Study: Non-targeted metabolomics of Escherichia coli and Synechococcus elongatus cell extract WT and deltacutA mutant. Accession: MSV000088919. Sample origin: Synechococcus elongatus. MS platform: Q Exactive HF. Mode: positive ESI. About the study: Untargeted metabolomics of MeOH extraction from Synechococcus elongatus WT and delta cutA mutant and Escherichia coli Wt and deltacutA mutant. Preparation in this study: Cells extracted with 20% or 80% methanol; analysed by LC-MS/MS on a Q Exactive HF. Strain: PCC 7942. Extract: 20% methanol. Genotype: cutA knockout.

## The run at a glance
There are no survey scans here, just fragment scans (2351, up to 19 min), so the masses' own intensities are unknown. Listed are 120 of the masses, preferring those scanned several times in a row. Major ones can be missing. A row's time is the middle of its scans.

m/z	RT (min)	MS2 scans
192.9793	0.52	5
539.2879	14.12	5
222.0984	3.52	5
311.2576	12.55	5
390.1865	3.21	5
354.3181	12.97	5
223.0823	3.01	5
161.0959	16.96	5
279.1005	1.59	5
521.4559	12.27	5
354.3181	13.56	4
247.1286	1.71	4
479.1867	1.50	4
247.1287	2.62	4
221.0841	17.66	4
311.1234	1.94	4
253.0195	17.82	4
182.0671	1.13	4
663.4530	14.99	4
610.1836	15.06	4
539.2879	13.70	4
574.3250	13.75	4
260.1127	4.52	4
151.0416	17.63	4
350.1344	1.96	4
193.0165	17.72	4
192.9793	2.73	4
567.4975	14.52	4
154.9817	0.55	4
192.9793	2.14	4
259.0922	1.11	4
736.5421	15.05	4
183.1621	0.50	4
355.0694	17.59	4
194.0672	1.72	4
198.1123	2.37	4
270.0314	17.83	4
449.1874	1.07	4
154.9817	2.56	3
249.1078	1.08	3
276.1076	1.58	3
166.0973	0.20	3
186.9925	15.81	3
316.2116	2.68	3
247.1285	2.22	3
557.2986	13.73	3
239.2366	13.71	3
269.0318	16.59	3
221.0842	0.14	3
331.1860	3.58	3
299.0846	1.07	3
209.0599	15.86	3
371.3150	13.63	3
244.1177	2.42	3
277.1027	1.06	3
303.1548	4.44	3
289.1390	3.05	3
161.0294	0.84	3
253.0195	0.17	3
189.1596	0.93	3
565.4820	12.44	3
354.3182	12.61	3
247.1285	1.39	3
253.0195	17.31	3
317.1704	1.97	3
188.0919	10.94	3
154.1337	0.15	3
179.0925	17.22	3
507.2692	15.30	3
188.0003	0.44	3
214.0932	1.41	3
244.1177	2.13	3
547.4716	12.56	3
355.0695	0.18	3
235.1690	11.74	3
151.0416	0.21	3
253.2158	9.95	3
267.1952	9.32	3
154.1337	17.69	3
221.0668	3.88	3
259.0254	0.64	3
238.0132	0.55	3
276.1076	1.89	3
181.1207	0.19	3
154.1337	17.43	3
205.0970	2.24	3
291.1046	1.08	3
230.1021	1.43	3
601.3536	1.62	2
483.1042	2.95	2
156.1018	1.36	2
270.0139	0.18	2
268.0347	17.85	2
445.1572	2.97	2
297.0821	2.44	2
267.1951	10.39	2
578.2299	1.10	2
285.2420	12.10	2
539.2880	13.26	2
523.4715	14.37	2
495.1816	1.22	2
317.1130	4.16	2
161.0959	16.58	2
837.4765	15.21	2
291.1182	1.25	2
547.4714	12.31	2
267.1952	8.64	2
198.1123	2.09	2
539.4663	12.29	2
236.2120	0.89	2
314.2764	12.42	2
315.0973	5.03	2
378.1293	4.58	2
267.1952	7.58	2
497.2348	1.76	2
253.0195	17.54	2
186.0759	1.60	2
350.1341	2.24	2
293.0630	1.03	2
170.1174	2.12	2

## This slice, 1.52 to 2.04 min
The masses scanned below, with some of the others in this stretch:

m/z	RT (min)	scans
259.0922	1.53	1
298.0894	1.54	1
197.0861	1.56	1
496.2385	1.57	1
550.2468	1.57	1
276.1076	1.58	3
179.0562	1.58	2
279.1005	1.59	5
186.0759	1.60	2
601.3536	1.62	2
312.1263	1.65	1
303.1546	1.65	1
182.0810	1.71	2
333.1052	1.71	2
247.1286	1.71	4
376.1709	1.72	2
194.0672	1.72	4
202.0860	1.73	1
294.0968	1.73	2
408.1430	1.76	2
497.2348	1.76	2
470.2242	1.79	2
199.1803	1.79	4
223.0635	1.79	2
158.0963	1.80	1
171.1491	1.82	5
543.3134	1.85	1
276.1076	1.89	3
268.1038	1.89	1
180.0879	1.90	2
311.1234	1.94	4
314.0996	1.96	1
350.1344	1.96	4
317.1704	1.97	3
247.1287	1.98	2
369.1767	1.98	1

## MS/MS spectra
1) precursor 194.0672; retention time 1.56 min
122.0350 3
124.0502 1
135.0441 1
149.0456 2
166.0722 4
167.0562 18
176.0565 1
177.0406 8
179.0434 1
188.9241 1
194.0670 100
Ion C7H8N5O2+, likely [M+H]+ of C7H7N5O2; structure open. (p = 1.00).
Possible structures for C7H7N5O2 [M+H]+ (probability):
- 6-(hydroxymethyl)-2-imino-1H-pteridin-4-ol, N=c1nc(O)c2nc(CO)cnc2[nH]1, p=0.43
- 2-amino-3-methyl-5H-pteridine-4,6-dione, Cn1c(N)nc2ncc(=O)[nH]c2c1=O, p=0.08
- 2-amino-7-methyl-3,5-dihydropteridine-4,6-dione, Cc1nc2[nH]c(=N)nc(O)c2[nH]c1=O, p=0.05
- 2-amino-3-methyl-8H-pteridine-4,7-dione, Cn1c(N)nc2[nH]c(=O)cnc2c1=O, p=0.03
- not listed, p=0.41

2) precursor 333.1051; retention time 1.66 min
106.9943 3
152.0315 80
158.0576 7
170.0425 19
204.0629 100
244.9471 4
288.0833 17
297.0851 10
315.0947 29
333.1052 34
Precursor loses H2O to 315.0947, 2 H2O to 297.0851, CH3NO to 288.0833, C5H7NO3 to 204.0629. Assigned product ions: 315.0947 C14H16N2NaO5+, 204.0629 C9H11NNaO3+, 170.0425 C5H9NNaO4+, 152.0315 C5H7NNaO3+. [M+Na]+ of C14H18N2O6; a weak lead is Glutamyltyrosine, NC(CCC(=O)NC(Cc1ccc(O)cc1)C(=O)O)C(=O)O or something close to it. (p = 0.66).
Possible structures for C14H18N2O6 [M+Na]+ (probability):
- Glutamyltyrosine, NC(CCC(=O)NC(Cc1ccc(O)cc1)C(=O)O)C(=O)O, p=0.13
- NC(CCC(=O)OC(=O)C(N)Cc1ccc(O)cc1)C(=O)O, p=0.06
- not listed, p=0.81

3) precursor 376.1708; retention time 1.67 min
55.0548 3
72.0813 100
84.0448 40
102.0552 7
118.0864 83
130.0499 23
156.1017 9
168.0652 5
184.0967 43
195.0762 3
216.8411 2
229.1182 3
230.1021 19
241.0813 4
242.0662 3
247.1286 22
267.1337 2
Fragment formulas: 184.0967 C9H14NO3+, 118.0864 C5H12NO2+, 72.0813 C4H10N+. Ion C15H26N3O8+, likely [M+H]+ of C15H25N3O8; structure open. (p = 0.99). Class: Carboxylic acids and derivatives.
Possible structures for C15H25N3O8 [M+H]+ (probability):
- CC(C)C(NC(=O)CCC(NC(=O)CCC(N)C(=O)O)C(=O)O)C(=O)O (in silico), p=0.19
- not listed, p=0.81

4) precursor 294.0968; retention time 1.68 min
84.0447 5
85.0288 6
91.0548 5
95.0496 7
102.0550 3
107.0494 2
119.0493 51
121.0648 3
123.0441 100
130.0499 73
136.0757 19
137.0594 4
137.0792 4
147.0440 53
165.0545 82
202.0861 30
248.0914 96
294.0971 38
Fragment formulas: 248.0914 C13H14NO4+, 123.0441 C7H7O2+. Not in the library, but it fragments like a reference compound (O=C(O)C1CCCN1C(Cc1ccc(O)cc1)C(=O)O) offset by +13.9793 = +O -H2. 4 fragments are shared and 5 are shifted. So [M+H]+ of C14H15NO6. Probably CH2 oxidized to a carbonyl; the site is not known. The link is tentative.

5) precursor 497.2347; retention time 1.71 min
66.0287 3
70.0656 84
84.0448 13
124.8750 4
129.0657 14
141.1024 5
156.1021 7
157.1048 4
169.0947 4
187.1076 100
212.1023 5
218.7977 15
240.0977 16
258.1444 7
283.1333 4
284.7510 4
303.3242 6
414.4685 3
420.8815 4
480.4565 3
Peaks explained: 240.0977 C10H14N3O4+, 187.1076 C8H15N2O3+, 129.0657 C5H9N2O2+, 70.0656 C4H8N+. Ion C21H33N6O8+, likely [M+H]+ of C21H32N6O8; structure open. (p = 0.97).
Possible structures for C21H32N6O8 [M+H]+ (probability):
- CC(NC(=O)C1CCCN1C(=O)C(C)NC(=O)C(CCC(N)=O)NC(=O)C1CCC(=O)N1)C(=O)O (in silico), p=0.22
- not listed, p=0.78

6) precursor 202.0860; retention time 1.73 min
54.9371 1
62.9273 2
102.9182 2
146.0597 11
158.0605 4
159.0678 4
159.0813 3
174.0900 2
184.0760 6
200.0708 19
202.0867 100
Assigned product ions: 184.0760 C12H10NO+, 146.0597 C9H8NO+. Formula only (level 4): ion C12H12NO2+; adduct uncertain.

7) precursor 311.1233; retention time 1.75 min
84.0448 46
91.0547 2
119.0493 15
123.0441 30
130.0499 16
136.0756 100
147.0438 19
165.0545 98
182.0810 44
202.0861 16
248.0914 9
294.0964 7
Characteristic ions: 136.0756 tyrosine immonium. Putatively Glutamyltyrosine (C14H18N2O6, [M+H]+): NC(CCC(=O)NC(Cc1ccc(O)cc1)C(=O)O)C(=O)O

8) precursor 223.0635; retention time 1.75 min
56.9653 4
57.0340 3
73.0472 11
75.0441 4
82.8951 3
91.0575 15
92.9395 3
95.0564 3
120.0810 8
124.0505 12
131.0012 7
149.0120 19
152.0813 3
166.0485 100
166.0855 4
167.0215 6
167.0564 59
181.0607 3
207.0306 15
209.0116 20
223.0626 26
By mass alone: 124.0505 C5H6N3O+, 120.0810 C8H10N+. No formula scored well. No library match.

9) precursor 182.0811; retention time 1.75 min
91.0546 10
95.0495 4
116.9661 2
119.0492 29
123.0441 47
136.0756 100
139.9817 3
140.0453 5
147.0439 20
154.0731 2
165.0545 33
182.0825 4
Fragments: 165.0545 C9H9O3+, 136.0756 C8H10NO+, 123.0441 C7H7O2+. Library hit: Tyrosine; C9H11NO3; [M+H]+; NC(Cc1ccc(O)cc1)C(=O)O.

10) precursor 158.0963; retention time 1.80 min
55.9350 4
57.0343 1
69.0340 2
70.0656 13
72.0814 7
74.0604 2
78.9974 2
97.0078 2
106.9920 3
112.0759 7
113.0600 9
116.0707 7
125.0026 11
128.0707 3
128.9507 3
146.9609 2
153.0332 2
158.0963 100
By mass alone: 70.0656 C4H8N+. Possible markers: 70.0656 (proline immonium). No formula scored well. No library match.

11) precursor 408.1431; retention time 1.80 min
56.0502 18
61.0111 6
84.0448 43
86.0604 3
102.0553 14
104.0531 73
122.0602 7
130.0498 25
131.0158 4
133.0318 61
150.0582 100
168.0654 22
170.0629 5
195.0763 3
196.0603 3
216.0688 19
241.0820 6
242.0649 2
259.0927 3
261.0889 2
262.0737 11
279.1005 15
Fragments: 168.0654 C8H10NO3+, 150.0582 C5H12NO2S+, 133.0318 C5H9O2S+, 130.0498 C5H8NO3+, 104.0531 C4H10NS+, 84.0448 C4H6NO+. Ion C15H26N3O8S+, likely [M+H]+ of C15H25N3O8S; structure open. (p = 0.98).
Possible structures for C15H25N3O8S [M+H]+ (probability):
- gamma-Glutamyl-gamma-glutamyl-methionine, CSCCC(NC(=O)CCC(NC(=O)CCC(N)C(=O)O)C(=O)O)C(=O)O, p=0.23
- CSCCC(NC(=O)CCC(N)C(=O)NC(CCC(=O)O)C(=O)O)C(=O)O (in silico), p=0.03
- not listed, p=0.74

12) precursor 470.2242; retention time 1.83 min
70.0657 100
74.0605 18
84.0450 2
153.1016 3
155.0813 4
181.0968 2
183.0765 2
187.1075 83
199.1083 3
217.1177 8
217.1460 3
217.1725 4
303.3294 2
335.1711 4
Assigned ions: 187.1075 C8H15N2O3+, 74.0605 C3H8NO+, 70.0657 C4H8N+. Ion C20H32N5O8+, likely [M+H]+ of C20H31N5O8; structure open. (p = 0.87).
Possible structures for C20H31N5O8 [M+H]+ (probability):
- CC(NC(=O)C1CCCN1C(=O)C(NC(=O)C(C)NC(=O)C1CCC(=O)N1)C(C)O)C(=O)O (in silico), p=0.16
- not listed, p=0.84

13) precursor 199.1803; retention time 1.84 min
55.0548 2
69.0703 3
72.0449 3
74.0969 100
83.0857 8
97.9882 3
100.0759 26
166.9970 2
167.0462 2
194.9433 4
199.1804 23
Assigned product ions: 100.0759 C5H10NO+, 83.0857 C6H11+, 74.0969 C4H12N+. Ion C11H23N2O+, likely [M+H]+ of C11H22N2O; structure open. (p = 0.96).
Possible structures for C11H22N2O [M+H]+ (probability):
- 3-cyclohexyl-1,1-diethylurea, CCN(CC)C(=O)NC1CCCCC1, p=0.20
- not listed, p=0.80

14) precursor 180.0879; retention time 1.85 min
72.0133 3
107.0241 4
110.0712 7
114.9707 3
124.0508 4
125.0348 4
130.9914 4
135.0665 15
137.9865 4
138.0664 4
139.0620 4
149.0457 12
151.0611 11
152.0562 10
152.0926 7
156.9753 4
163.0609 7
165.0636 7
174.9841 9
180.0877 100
Precursor loses NH3 to 163.0609, C2H4 to 152.0562, CH5N to 149.0457, CH3NO to 135.0665. Assigned product ions: 152.0562 C5H6N5O+, 151.0611 C6H7N4O+, 149.0457 C6H5N4O+, 135.0665 C6H7N4+. Ion C7H10N5O+, likely [M+H]+ of C7H9N5O; structure open. (p = 0.83)

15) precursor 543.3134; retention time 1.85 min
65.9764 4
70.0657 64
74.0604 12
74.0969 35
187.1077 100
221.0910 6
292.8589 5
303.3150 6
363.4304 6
By mass alone: 74.0969 C4H12N+, 74.0604 C3H8NO+, 70.0657 C4H8N+. Possible markers: 70.0657 (proline immonium). No formula scored well. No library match.

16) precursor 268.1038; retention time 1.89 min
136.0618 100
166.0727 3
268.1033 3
Composition C10H14N5O4+; not identified further. (p = 0.96).
Possible structures for C10H13N5O4 [M+H]+ (probability):
- 2-(hydroxymethyl)-5-(2-imino-1H-purin-9-yl)oxolane-3,4-diol, N=c1nc2c(c[nH]1)ncn2C1OC(CO)C(O)C1O, p=0.11
- Adenosine, Nc1ncnc2c1ncn2C1OC(CO)C(O)C1O, p=0.08
- Nc1nncc2c1ncn2C1OC(CO)C(O)C1O, p=0.05
- not listed, p=0.76

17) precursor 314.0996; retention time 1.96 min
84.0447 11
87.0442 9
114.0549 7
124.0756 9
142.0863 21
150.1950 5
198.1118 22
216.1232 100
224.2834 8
Assigned ions: 216.1232 C10H18NO4+, 142.0863 C7H12NO2+, 124.0756 C7H10NO+, 84.0447 C4H6NO+. Ion C10H21NO8P+, likely [M+H]+ of C10H20NO8P; structure open. (p = 0.98)

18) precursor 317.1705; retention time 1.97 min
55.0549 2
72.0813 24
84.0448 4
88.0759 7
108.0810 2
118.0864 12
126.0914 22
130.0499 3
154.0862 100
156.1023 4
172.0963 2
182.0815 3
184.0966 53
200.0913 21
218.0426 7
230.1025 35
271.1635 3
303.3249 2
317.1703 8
Fragments: 184.0966 C9H14NO3+, 154.0862 C8H12NO2+. Ion C14H25N2O6+, likely [M+H]+ of C14H24N2O6; structure open. (p = 1.00)

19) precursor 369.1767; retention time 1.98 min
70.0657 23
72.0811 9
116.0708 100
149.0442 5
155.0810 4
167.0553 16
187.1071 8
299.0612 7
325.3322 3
Assigned product ions: 187.1071 C8H15N2O3+, 167.0553 C5H11O6+, 149.0442 C5H9O5+, 116.0708 C5H10NO2+, 72.0811 C4H10N+, 70.0657 C4H8N+. Ion C16H25N4O6+, likely [M+H]+ of C16H24N4O6; structure open. (p = 0.96).
Possible structures for C16H24N4O6 [M+H]+ (probability):
- CC(NC(=O)C1CCC(=O)N1)C(=O)NC(C)C(=O)N1CCCC1C(=O)O (in silico), p=0.20
- not listed, p=0.80

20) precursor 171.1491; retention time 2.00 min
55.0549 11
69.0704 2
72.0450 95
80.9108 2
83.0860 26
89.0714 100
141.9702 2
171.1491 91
Assigned product ions: 89.0714 C3H9N2O+, 83.0860 C6H11+, 72.0450 C3H6NO+, 55.0549 C4H7+. Ion C9H19N2O+, likely [M+H]+ of C9H18N2O; structure open. (p = 0.90).
Possible structures for C9H18N2O [M+H]+ (probability):
- 3-Cyclohexyl-1,1-dimethylurea, CN(C)C(=O)NC1CCCCC1, p=0.28
- not listed, p=0.72

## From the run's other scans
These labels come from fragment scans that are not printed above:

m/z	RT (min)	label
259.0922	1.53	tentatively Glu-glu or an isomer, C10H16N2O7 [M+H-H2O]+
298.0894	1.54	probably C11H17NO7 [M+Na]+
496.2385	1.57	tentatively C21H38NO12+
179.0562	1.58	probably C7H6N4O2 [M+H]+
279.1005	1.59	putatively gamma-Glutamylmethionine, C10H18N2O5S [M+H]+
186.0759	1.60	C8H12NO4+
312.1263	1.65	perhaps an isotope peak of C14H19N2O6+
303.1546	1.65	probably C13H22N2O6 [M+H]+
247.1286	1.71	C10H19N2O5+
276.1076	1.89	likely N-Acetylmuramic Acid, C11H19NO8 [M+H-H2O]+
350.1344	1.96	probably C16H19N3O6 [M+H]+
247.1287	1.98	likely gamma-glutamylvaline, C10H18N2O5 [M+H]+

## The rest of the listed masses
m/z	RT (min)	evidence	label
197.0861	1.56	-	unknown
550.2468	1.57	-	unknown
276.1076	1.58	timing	probably [M+H]+ of the molecule that gives 298.0894 (C11H17NO7)
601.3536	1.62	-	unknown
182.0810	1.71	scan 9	putatively Tyrosine, C9H11NO3 [M+H]+
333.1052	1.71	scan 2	tentatively Glutamyltyrosine or an isomer, C14H18N2O6 [M+Na]+
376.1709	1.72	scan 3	probably C15H25N3O8 [M+H]+
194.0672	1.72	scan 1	probably C7H7N5O2 [M+H]+
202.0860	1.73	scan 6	C12H12NO2+
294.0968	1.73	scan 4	probably C14H15NO6 [M+H]+
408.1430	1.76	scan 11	probably C15H25N3O8S [M+H]+
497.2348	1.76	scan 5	probably C21H32N6O8 [M+H]+
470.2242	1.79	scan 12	probably C20H31N5O8 [M+H]+
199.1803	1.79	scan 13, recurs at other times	probably C11H22N2O [M+H]+ (perhaps background, or a peak's tail)
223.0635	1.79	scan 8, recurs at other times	unknown (perhaps background, or a peak's tail)
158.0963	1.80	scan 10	unknown
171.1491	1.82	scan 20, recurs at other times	probably C9H18N2O [M+H]+ (perhaps background, or a peak's tail)
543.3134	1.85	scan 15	unknown
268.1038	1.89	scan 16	C10H14N5O4+
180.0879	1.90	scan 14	probably C7H9N5O [M+H]+
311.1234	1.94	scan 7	putatively Glutamyltyrosine, C14H18N2O6 [M+H]+
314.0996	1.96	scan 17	probably C10H20NO8P [M+H]+
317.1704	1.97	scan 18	probably C14H24N2O6 [M+H]+
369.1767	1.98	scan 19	probably C16H24N4O6 [M+H]+

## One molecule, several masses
- At 1.54 min, 2 masses probably come from one molecule, C11H17NO7: 298.0894 [M+Na]+ and 276.1076 [M+H]+.